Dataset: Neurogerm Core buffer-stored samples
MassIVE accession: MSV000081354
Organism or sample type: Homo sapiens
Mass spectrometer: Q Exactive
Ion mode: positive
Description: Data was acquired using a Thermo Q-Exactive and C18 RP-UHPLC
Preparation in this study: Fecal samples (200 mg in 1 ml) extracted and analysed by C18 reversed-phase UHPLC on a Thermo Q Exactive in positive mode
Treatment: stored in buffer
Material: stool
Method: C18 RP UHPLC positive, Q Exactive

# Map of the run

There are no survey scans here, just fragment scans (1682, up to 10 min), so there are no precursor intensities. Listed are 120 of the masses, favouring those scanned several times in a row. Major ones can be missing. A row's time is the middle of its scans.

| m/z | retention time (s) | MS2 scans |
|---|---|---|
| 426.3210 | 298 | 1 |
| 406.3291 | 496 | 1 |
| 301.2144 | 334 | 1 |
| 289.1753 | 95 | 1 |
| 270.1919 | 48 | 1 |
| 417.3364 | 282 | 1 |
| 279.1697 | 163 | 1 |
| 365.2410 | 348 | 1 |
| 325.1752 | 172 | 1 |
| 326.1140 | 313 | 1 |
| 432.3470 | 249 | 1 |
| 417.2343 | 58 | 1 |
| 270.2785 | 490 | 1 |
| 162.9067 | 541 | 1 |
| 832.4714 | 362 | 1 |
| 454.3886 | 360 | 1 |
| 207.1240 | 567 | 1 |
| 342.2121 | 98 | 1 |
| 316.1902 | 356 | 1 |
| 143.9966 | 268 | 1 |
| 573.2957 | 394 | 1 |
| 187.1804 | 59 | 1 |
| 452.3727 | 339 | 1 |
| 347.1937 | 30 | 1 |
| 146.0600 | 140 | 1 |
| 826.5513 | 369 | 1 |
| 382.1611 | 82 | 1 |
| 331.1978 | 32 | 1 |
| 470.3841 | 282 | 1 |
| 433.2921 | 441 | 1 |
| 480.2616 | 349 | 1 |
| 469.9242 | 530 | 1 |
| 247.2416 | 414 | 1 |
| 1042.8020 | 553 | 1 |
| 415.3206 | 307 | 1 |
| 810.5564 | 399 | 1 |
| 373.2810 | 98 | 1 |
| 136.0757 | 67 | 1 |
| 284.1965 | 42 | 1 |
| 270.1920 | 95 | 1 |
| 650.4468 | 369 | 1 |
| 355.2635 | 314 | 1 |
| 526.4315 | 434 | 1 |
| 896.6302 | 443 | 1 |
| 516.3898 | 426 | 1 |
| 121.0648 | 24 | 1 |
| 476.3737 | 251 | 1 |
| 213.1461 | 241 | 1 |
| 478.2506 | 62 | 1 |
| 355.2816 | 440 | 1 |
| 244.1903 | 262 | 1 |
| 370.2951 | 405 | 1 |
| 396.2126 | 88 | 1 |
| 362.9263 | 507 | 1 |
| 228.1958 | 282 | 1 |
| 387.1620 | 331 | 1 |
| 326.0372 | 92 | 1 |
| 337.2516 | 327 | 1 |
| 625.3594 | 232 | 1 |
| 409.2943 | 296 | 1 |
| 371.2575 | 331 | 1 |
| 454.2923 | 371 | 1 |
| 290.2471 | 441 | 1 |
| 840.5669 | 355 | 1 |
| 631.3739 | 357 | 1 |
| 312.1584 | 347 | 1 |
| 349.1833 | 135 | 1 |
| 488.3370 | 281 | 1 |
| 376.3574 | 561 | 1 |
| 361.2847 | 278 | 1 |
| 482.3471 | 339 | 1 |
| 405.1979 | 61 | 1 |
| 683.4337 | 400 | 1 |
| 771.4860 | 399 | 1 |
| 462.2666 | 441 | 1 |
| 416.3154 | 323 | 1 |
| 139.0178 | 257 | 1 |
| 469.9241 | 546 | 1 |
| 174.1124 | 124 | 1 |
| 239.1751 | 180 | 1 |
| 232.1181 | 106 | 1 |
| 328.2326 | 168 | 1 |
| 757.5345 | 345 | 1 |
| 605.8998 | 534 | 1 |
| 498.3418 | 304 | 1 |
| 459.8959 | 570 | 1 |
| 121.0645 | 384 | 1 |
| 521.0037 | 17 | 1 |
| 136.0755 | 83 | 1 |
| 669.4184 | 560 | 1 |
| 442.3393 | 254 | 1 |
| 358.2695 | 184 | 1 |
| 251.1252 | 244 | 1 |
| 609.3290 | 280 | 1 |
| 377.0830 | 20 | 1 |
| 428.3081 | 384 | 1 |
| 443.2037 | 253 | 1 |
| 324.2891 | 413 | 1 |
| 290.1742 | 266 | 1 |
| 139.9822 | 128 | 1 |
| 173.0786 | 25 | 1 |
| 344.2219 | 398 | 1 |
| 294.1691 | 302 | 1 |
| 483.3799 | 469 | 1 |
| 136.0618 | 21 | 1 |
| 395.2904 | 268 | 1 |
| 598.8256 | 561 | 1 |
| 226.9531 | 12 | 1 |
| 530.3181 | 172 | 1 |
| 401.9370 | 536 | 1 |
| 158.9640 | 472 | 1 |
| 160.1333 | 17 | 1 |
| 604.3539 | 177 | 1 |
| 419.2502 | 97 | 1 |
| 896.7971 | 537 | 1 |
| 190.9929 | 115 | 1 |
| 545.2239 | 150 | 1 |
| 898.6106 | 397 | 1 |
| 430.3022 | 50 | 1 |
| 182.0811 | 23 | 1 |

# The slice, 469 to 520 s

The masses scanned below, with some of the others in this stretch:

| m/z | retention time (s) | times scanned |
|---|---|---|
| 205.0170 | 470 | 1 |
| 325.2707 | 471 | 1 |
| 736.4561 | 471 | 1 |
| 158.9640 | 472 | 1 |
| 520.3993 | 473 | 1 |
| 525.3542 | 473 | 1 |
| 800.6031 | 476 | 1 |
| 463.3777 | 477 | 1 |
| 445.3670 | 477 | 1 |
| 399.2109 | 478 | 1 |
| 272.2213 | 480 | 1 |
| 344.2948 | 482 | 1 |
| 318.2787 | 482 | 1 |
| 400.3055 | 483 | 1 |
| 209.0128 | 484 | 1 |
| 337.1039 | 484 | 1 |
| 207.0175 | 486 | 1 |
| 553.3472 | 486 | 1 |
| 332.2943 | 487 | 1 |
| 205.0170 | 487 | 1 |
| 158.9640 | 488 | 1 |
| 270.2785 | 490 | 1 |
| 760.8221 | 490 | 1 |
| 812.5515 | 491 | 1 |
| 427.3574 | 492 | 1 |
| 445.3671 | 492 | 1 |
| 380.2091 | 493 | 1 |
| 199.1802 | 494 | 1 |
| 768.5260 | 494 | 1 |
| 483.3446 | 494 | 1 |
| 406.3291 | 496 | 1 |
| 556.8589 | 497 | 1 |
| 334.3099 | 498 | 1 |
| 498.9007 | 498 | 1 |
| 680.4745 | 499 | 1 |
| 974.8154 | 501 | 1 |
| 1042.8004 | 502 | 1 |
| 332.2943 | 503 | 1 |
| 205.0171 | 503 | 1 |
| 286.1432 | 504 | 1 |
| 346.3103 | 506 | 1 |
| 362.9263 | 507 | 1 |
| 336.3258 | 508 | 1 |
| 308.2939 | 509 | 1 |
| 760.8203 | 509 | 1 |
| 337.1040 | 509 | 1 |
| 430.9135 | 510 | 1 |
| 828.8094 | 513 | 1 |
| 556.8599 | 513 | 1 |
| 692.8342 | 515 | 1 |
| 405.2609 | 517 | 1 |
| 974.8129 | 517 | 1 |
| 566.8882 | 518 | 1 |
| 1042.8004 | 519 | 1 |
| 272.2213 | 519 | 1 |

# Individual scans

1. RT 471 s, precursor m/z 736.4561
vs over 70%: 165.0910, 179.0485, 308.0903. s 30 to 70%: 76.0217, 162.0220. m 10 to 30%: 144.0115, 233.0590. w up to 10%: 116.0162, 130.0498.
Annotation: The ion is C39H66N3O8S+.
Peak formulas, by exact mass:
  165.0910 C10H13O2+
  162.0220 C5H8NO3S+
  144.0115 C5H6NO2S+
  130.0498 C5H8NO3+
  116.0162 C4H6NOS+
  76.0217 C2H6NS+

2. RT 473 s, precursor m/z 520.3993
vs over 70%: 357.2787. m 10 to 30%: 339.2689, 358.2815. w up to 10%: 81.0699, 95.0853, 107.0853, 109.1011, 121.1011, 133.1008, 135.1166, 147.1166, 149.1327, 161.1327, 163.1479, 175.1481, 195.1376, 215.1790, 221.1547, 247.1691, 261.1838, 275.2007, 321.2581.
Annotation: Ion C31H54NO5+, likely [M+NH4]+ of C31H50O5; structure open.
Peak formulas, by exact mass:
  357.2787 C24H37O2+
  261.1838 C17H25O2+
  247.1691 C16H23O2+
  215.1790 C16H23+
  195.1376 C12H19O2+
  161.1327 C12H17+
  149.1327 C11H17+
  147.1166 C11H15+
  135.1166 C10H15+
  109.1011 C8H13+
  81.0699 C6H9+
Structure candidates for C31H50O5 [M+NH4]+, most likely first:
  CC(CCC(=O)O)C1CCC2C3CCC4CC(OC(=O)C5CCCCC5)CCC4(C)C3CC(O)C12C (in silico): 7%
  CC(CCC(=O)O)C1CCC2C3C(O)CC4CC(OC(=O)C5CCCCC5)CCC4(C)C3CCC12C (in silico): 5%
  something else: 88%

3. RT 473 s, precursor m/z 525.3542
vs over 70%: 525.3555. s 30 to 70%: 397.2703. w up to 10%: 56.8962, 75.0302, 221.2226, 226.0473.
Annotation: Comes out with scan 2, and together they fit one molecule, C31H50O5, as [M+NH4]+ there and [M+Na]+ here. So this ion is probably C31H50NaO5+.
Peak formulas, by exact mass:
  525.3555 precursor
  397.2703 C24H38NaO3+
Structure candidates for C31H50O5 [M+Na]+, most likely first:
  COC1CC2=C3C(C)CC(C(O)C(C)(C)O)OC3CC2(C)C2(C)CCC3C(C)(C)C(=O)CCC3(C)C12: 24%
  COC(C)(C)C(O)C1CC(C)C2=C3CC(O)C4C5(C)CCC(=O)C(C)(C)C5CCC4(C)C3(C)CC2O1: 3%
  something else: 73%

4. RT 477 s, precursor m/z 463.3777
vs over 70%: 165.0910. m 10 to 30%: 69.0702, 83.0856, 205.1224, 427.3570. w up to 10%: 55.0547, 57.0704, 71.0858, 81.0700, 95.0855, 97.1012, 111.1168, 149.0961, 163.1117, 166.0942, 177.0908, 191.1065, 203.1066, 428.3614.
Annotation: Tentatively Cc1c(C)c2c(c(C)c1O)CCC(C)(CCCC(C)CCCC(C)(O)CCCC(C)(C)O)O2 or a related isomer (C29H50O4, [M+H]+).
Peak formulas, by exact mass:
  427.3570 C29H47O2+ loss of 2 H2O
  205.1224 C13H17O2+
  203.1066 C13H15O2+
  191.1065 C12H15O2+
  177.0908 C11H13O2+
  165.0910 C10H13O2+
  163.1117 C11H15O+
  149.0961 C10H13O+
  97.1012 C7H13+
  95.0855 C7H11+
  83.0856 C6H11+
  81.0700 C6H9+
  69.0702 C5H9+
  57.0704 C4H9+
Structure candidates for C29H50O4 [M+H]+, most likely first:
  Cc1c(C)c2c(c(C)c1O)CCC(C)(CCCC(C)CCCC(C)(O)CCCC(C)(C)O)O2: 15%
  Cc1c(C)c2c(c(C)c1O)CCC(C)(CCCC(C)CC(O)CC(C)CCCC(C)(C)O)O2: 5%
  something else: 80%

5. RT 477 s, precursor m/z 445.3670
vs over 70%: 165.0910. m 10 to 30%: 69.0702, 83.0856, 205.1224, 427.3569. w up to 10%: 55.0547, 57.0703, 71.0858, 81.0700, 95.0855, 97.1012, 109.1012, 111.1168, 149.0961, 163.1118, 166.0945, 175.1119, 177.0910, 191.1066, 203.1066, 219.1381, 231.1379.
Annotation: Appears at about the same time as scan 4, and the two masses fit one molecule, C29H50O4, as [M+H]+ there and [M+H-H2O]+ here. The ion is then C29H49O3+.
Peak formulas, by exact mass:
  427.3569 C29H47O2+ loss of H2O
  205.1224 C13H17O2+
  203.1066 C13H15O2+
  191.1066 C12H15O2+
  177.0910 C11H13O2+
  165.0910 C10H13O2+
  163.1118 C11H15O+
  149.0961 C10H13O+
  111.1168 C8H15+
  97.1012 C7H13+
  95.0855 C7H11+
  83.0856 C6H11+
  81.0700 C6H9+
  69.0702 C5H9+
  57.0703 C4H9+

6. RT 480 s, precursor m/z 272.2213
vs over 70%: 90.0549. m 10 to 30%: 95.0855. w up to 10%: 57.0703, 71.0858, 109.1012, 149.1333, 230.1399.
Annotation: [M+H]+ of C15H29NO3; probably 2-(dodecanoylamino)propanoic acid, CCCCCCCCCCCC(=O)NC(C)C(=O)O or a near isomer.
Peak formulas, by exact mass:
  95.0855 C7H11+
  90.0549 C3H8NO2+
  57.0703 C4H9+
Structure candidates for C15H29NO3 [M+H]+, most likely first:
  2-(dodecanoylamino)propanoic acid, CCCCCCCCCCCC(=O)NC(C)C(=O)O: 20%
  N-Dodecanoyl-N-methylglycine, CCCCCCCCCCCC(=O)N(C)CC(=O)O: 17%
  something else: 63%

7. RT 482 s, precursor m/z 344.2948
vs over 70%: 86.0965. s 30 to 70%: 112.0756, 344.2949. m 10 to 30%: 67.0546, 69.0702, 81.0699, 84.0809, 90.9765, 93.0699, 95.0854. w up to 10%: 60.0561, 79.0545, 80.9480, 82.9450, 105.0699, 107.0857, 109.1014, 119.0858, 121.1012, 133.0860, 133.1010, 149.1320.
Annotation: Likely the lipid FA 18:4 amide of piperidine (C23H37NO, [M+H]+).
Peak formulas, by exact mass:
  344.2949 precursor
  133.1010 C10H13+
  121.1012 C9H13+
  119.0858 C9H11+
  112.0756 C6H10NO+
  109.1014 C8H13+
  107.0857 C8H11+
  95.0854 C7H11+
  93.0699 C7H9+
  86.0965 C5H12N+
  84.0809 C5H10N+
  81.0699 C6H9+
  69.0702 C5H9+
  67.0546 C5H7+

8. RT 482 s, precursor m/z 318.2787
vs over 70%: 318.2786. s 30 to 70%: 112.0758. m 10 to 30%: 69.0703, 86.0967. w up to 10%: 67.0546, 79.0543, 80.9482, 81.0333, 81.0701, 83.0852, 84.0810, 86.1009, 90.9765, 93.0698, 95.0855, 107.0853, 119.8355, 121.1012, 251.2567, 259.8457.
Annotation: The ion is C21H36NO+.
Peak formulas, by exact mass:
  318.2786 precursor
  121.1012 C9H13+
  112.0758 C6H10NO+
  107.0853 C8H11+
  95.0855 C7H11+
  93.0698 C7H9+
  86.0967 C5H12N+
  84.0810 C5H10N+
  83.0852 C6H11+
  81.0701 C6H9+
  81.0333 C5H5O+
  79.0543 C6H7+
  69.0703 C5H9+
  67.0546 C5H7+

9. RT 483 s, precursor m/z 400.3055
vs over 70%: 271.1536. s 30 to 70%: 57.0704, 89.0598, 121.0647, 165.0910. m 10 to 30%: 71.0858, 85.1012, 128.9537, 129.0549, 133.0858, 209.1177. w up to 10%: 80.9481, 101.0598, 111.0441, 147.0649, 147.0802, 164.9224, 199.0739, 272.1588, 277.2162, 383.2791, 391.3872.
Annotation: Ion C22H42NO5+, likely [M+NH4]+ of C22H38O5; structure open.
Peak formulas, by exact mass:
  383.2791 C22H39O5+ loss of NH3
  271.1536 C14H23O5+
  209.1177 C12H17O3+
  165.0910 C10H13O2+
  147.0802 C10H11O+
  147.0649 C6H11O4+
  129.0549 C6H9O3+
  121.0647 C8H9O+
  111.0441 C6H7O2+
  101.0598 C5H9O2+
  85.1012 C6H13+
  71.0858 C5H11+
  57.0704 C4H9+
Structure candidates for C22H38O5 [M+NH4]+, most likely first:
  Triton X-45(n=4), CC(C)(C)CC(C)(C)c1ccc(OCCOCCOCCOCCO)cc1: 32%
  something else: 68%

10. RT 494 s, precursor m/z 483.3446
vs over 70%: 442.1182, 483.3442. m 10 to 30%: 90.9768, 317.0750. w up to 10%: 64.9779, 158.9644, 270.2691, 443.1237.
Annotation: Best ion formula, uncertain: C29H48NaO4+. Another ion of the same compound would help confirm this. Much of the strong signal is not assigned to this ion.

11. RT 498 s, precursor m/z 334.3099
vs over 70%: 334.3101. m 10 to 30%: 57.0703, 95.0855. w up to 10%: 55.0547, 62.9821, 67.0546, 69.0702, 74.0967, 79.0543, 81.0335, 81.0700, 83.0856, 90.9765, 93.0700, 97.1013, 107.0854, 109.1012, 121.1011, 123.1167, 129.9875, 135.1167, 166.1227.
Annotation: The ion is C22H40NO+. Likely class: Fatty Acyls.
Peak formulas, by exact mass:
  334.3101 precursor
  166.1227 C10H16NO+
  135.1167 C10H15+
  123.1167 C9H15+
  121.1011 C9H13+
  109.1012 C8H13+
  107.0854 C8H11+
  97.1013 C7H13+
  95.0855 C7H11+
  93.0700 C7H9+
  83.0856 C6H11+
  81.0700 C6H9+
  81.0335 C5H5O+
  79.0543 C6H7+
  74.0967 C4H12N+
  69.0702 C5H9+
  67.0546 C5H7+
  57.0703 C4H9+
  55.0547 C4H7+

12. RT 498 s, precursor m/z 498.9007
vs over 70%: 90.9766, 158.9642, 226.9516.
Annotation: Likely salt cluster ion.

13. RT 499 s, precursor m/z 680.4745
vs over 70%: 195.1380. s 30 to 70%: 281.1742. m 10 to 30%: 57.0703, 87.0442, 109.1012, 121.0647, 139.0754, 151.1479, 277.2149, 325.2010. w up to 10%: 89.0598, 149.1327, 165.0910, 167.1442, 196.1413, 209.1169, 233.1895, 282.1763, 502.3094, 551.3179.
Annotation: Small ions: 151.1479 C11H19+, 149.1327 C11H17+, 121.0647 C8H9O+, 109.1012 C8H13+, 89.0598 C4H9O2+, 87.0442 C4H7O2+, 57.0703 C4H9+. Tentative formulas, best first: C38H66NO9+, score 0.31.

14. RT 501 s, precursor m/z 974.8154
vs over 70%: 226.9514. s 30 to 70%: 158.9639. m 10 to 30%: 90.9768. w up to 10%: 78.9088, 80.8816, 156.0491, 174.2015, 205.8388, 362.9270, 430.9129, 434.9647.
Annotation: Likely salt cluster ion.

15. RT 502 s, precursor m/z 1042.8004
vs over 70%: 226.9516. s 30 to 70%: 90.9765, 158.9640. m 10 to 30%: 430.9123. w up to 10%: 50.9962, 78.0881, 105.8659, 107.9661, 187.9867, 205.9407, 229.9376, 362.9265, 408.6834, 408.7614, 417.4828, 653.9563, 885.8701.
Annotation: Likely salt cluster ion.

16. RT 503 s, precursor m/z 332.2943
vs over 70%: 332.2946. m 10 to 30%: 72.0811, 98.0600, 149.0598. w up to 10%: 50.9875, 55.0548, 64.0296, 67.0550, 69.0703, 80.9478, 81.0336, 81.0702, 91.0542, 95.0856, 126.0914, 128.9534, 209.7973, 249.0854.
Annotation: A weak lead: FA 18:3 amide of pyrrolidine, C22H37NO, [M+H]+.
Peak formulas, by exact mass:
  332.2946 precursor
  126.0914 C7H12NO+
  98.0600 C5H8NO+
  95.0856 C7H11+
  91.0542 C7H7+
  81.0702 C6H9+
  81.0336 C5H5O+
  72.0811 C4H10N+
  69.0703 C5H9+
  67.0550 C5H7+
  55.0548 C4H7+

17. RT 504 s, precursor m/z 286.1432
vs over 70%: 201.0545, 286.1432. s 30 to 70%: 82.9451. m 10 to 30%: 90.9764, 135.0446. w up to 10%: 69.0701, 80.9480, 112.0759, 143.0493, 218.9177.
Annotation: The ion is C17H20NO3+. Likely class: Benzodioxoles.
Peak formulas, by exact mass:
  286.1432 precursor
  201.0545 C12H9O3+ loss of C5H11N
  143.0493 C10H7O+
  135.0446 C8H7O2+

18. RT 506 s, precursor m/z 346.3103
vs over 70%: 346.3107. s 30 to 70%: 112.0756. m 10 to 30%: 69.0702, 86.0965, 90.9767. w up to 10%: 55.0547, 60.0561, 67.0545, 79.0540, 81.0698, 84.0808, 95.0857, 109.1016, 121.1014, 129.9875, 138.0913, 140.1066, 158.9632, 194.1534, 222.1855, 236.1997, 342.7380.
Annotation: Ion C23H40NO+, likely [M+H]+ of C23H39NO; structure open.
Peak formulas, by exact mass:
  346.3107 precursor
  138.0913 C8H12NO+
  112.0756 C6H10NO+
  95.0857 C7H11+
  86.0965 C5H12N+
  84.0808 C5H10N+
  81.0698 C6H9+
  69.0702 C5H9+
  55.0547 C4H7+

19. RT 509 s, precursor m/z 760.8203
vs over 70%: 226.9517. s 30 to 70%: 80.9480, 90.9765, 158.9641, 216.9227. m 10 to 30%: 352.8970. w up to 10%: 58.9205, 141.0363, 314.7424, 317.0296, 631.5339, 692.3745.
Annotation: Probably not a sample metabolite as such: salt cluster ion, C10H10O20ClNa12+.

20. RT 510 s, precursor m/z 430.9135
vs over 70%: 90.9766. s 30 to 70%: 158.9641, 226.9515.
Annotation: Likely salt cluster ion.

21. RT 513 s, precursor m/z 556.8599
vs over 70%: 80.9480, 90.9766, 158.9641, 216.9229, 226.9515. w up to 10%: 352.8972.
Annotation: Likely inorganic or metal-containing ion.

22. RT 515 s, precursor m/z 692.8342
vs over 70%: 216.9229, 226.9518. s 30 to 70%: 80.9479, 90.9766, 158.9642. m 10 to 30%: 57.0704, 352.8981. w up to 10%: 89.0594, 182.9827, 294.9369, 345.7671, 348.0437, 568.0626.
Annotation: Likely inorganic or metal-containing ion.

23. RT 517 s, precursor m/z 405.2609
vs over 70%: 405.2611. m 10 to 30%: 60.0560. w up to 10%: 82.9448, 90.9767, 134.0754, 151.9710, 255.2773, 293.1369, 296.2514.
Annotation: [M+Na]+ of C22H38O5, probably Triton X-45(n=4), CC(C)(C)CC(C)(C)c1ccc(OCCOCCOCCOCCO)cc1. Likely class: Benzene and substituted derivatives. Another ion of the same compound would help confirm this.
Peak formulas, by exact mass:
  405.2611 precursor
  293.1369 C14H22NaO5+

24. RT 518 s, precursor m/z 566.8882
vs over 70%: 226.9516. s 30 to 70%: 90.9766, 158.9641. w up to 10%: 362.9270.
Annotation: Likely salt cluster ion.

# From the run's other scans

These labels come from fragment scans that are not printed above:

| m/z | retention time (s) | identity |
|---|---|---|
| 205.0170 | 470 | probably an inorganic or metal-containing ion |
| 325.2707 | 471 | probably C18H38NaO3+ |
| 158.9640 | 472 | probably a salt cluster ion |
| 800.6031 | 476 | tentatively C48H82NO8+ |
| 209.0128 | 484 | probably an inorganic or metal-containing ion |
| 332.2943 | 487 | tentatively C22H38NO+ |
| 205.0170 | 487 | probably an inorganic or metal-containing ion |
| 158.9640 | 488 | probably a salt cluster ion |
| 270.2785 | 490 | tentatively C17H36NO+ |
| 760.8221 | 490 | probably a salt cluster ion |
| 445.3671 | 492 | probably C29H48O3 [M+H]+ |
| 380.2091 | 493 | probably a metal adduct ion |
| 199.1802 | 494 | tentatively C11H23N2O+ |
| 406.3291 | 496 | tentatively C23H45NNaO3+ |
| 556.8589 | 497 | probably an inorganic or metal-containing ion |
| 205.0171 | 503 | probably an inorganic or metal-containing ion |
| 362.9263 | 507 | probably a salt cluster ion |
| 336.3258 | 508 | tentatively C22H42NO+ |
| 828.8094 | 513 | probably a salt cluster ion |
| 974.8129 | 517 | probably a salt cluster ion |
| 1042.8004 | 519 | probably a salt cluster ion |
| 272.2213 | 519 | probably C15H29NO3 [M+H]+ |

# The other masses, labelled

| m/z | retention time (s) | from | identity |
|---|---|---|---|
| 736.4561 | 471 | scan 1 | C39H66N3O8S+ |
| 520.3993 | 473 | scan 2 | probably C31H50O5 [M+NH4]+ |
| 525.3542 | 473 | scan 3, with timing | probably [M+Na]+ of the molecule that gives 520.3993 (C31H50O5) |
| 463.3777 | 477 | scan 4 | tentatively Cc1c(C)c2c(c(C)c1O)CCC(C)(CCCC(C)CCCC(C)(O)CCCC(C)(C)O)O2 or an isomer, C29H50O4 [M+H]+ |
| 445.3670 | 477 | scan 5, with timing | probably [M+H-H2O]+ of the molecule that gives 463.3777 (C29H50O4) |
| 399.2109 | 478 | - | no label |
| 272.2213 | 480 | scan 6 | likely 2-(dodecanoylamino)propanoic acid or an isomer, C15H29NO3 [M+H]+ |
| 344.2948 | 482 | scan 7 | likely FA 18:4 amide of piperidine, C23H37NO [M+H]+ |
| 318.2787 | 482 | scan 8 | C21H36NO+ |
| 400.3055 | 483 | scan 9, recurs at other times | probably C22H38O5 [M+NH4]+ (perhaps background, or a peak's tail) |
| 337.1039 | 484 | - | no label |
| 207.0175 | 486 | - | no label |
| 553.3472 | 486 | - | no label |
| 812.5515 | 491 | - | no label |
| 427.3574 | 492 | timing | probably [M+H-H2O]+ of the molecule that gives 445.3671 (C29H48O3) |
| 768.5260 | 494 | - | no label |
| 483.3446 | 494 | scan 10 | tentatively C29H48NaO4+ (the spectrum may be mixed) |
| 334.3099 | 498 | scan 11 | C22H40NO+ |
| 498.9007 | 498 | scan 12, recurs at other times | probably a salt cluster ion (perhaps background, or a peak's tail) |
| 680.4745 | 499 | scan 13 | no label |
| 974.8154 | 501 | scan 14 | probably a salt cluster ion |
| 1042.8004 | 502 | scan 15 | probably a salt cluster ion |
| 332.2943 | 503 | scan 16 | tentatively FA 18:3 amide of pyrrolidine, C22H37NO [M+H]+ |
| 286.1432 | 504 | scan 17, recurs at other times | C17H20NO3+ (perhaps background, or a peak's tail) |
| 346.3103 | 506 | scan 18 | probably C23H39NO [M+H]+ |
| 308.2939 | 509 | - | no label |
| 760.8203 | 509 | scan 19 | probably a salt cluster ion |
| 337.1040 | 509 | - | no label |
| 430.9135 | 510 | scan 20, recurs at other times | probably a salt cluster ion (perhaps background, or a peak's tail) |
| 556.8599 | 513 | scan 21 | probably an inorganic or metal-containing ion |
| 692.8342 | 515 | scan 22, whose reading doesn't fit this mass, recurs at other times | no label (perhaps background, or a peak's tail) |
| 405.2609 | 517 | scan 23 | likely Triton X-45(n=4), C22H38O5 [M+Na]+, usually a lab contaminant |
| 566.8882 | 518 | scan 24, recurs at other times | probably a salt cluster ion (perhaps background, or a peak's tail) |

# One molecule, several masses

- At 473 s, 2 masses probably come from one molecule, C31H50O5: 520.3993 [M+NH4]+ and 525.3542 [M+Na]+.
- At 477 s, 2 masses probably come from one molecule, tentatively Cc1c(C)c2c(c(C)c1O)CCC(C)(CCCC(C)CCCC(C)(O)CCCC(C)(C)O)O2 or an isomer (C29H50O4): 463.3777 [M+H]+ and 445.3670 [M+H-H2O]+.
- At 492 s, 2 masses probably come from one molecule, C29H48O3: 445.3671 [M+H]+ and 427.3574 [M+H-H2O]+.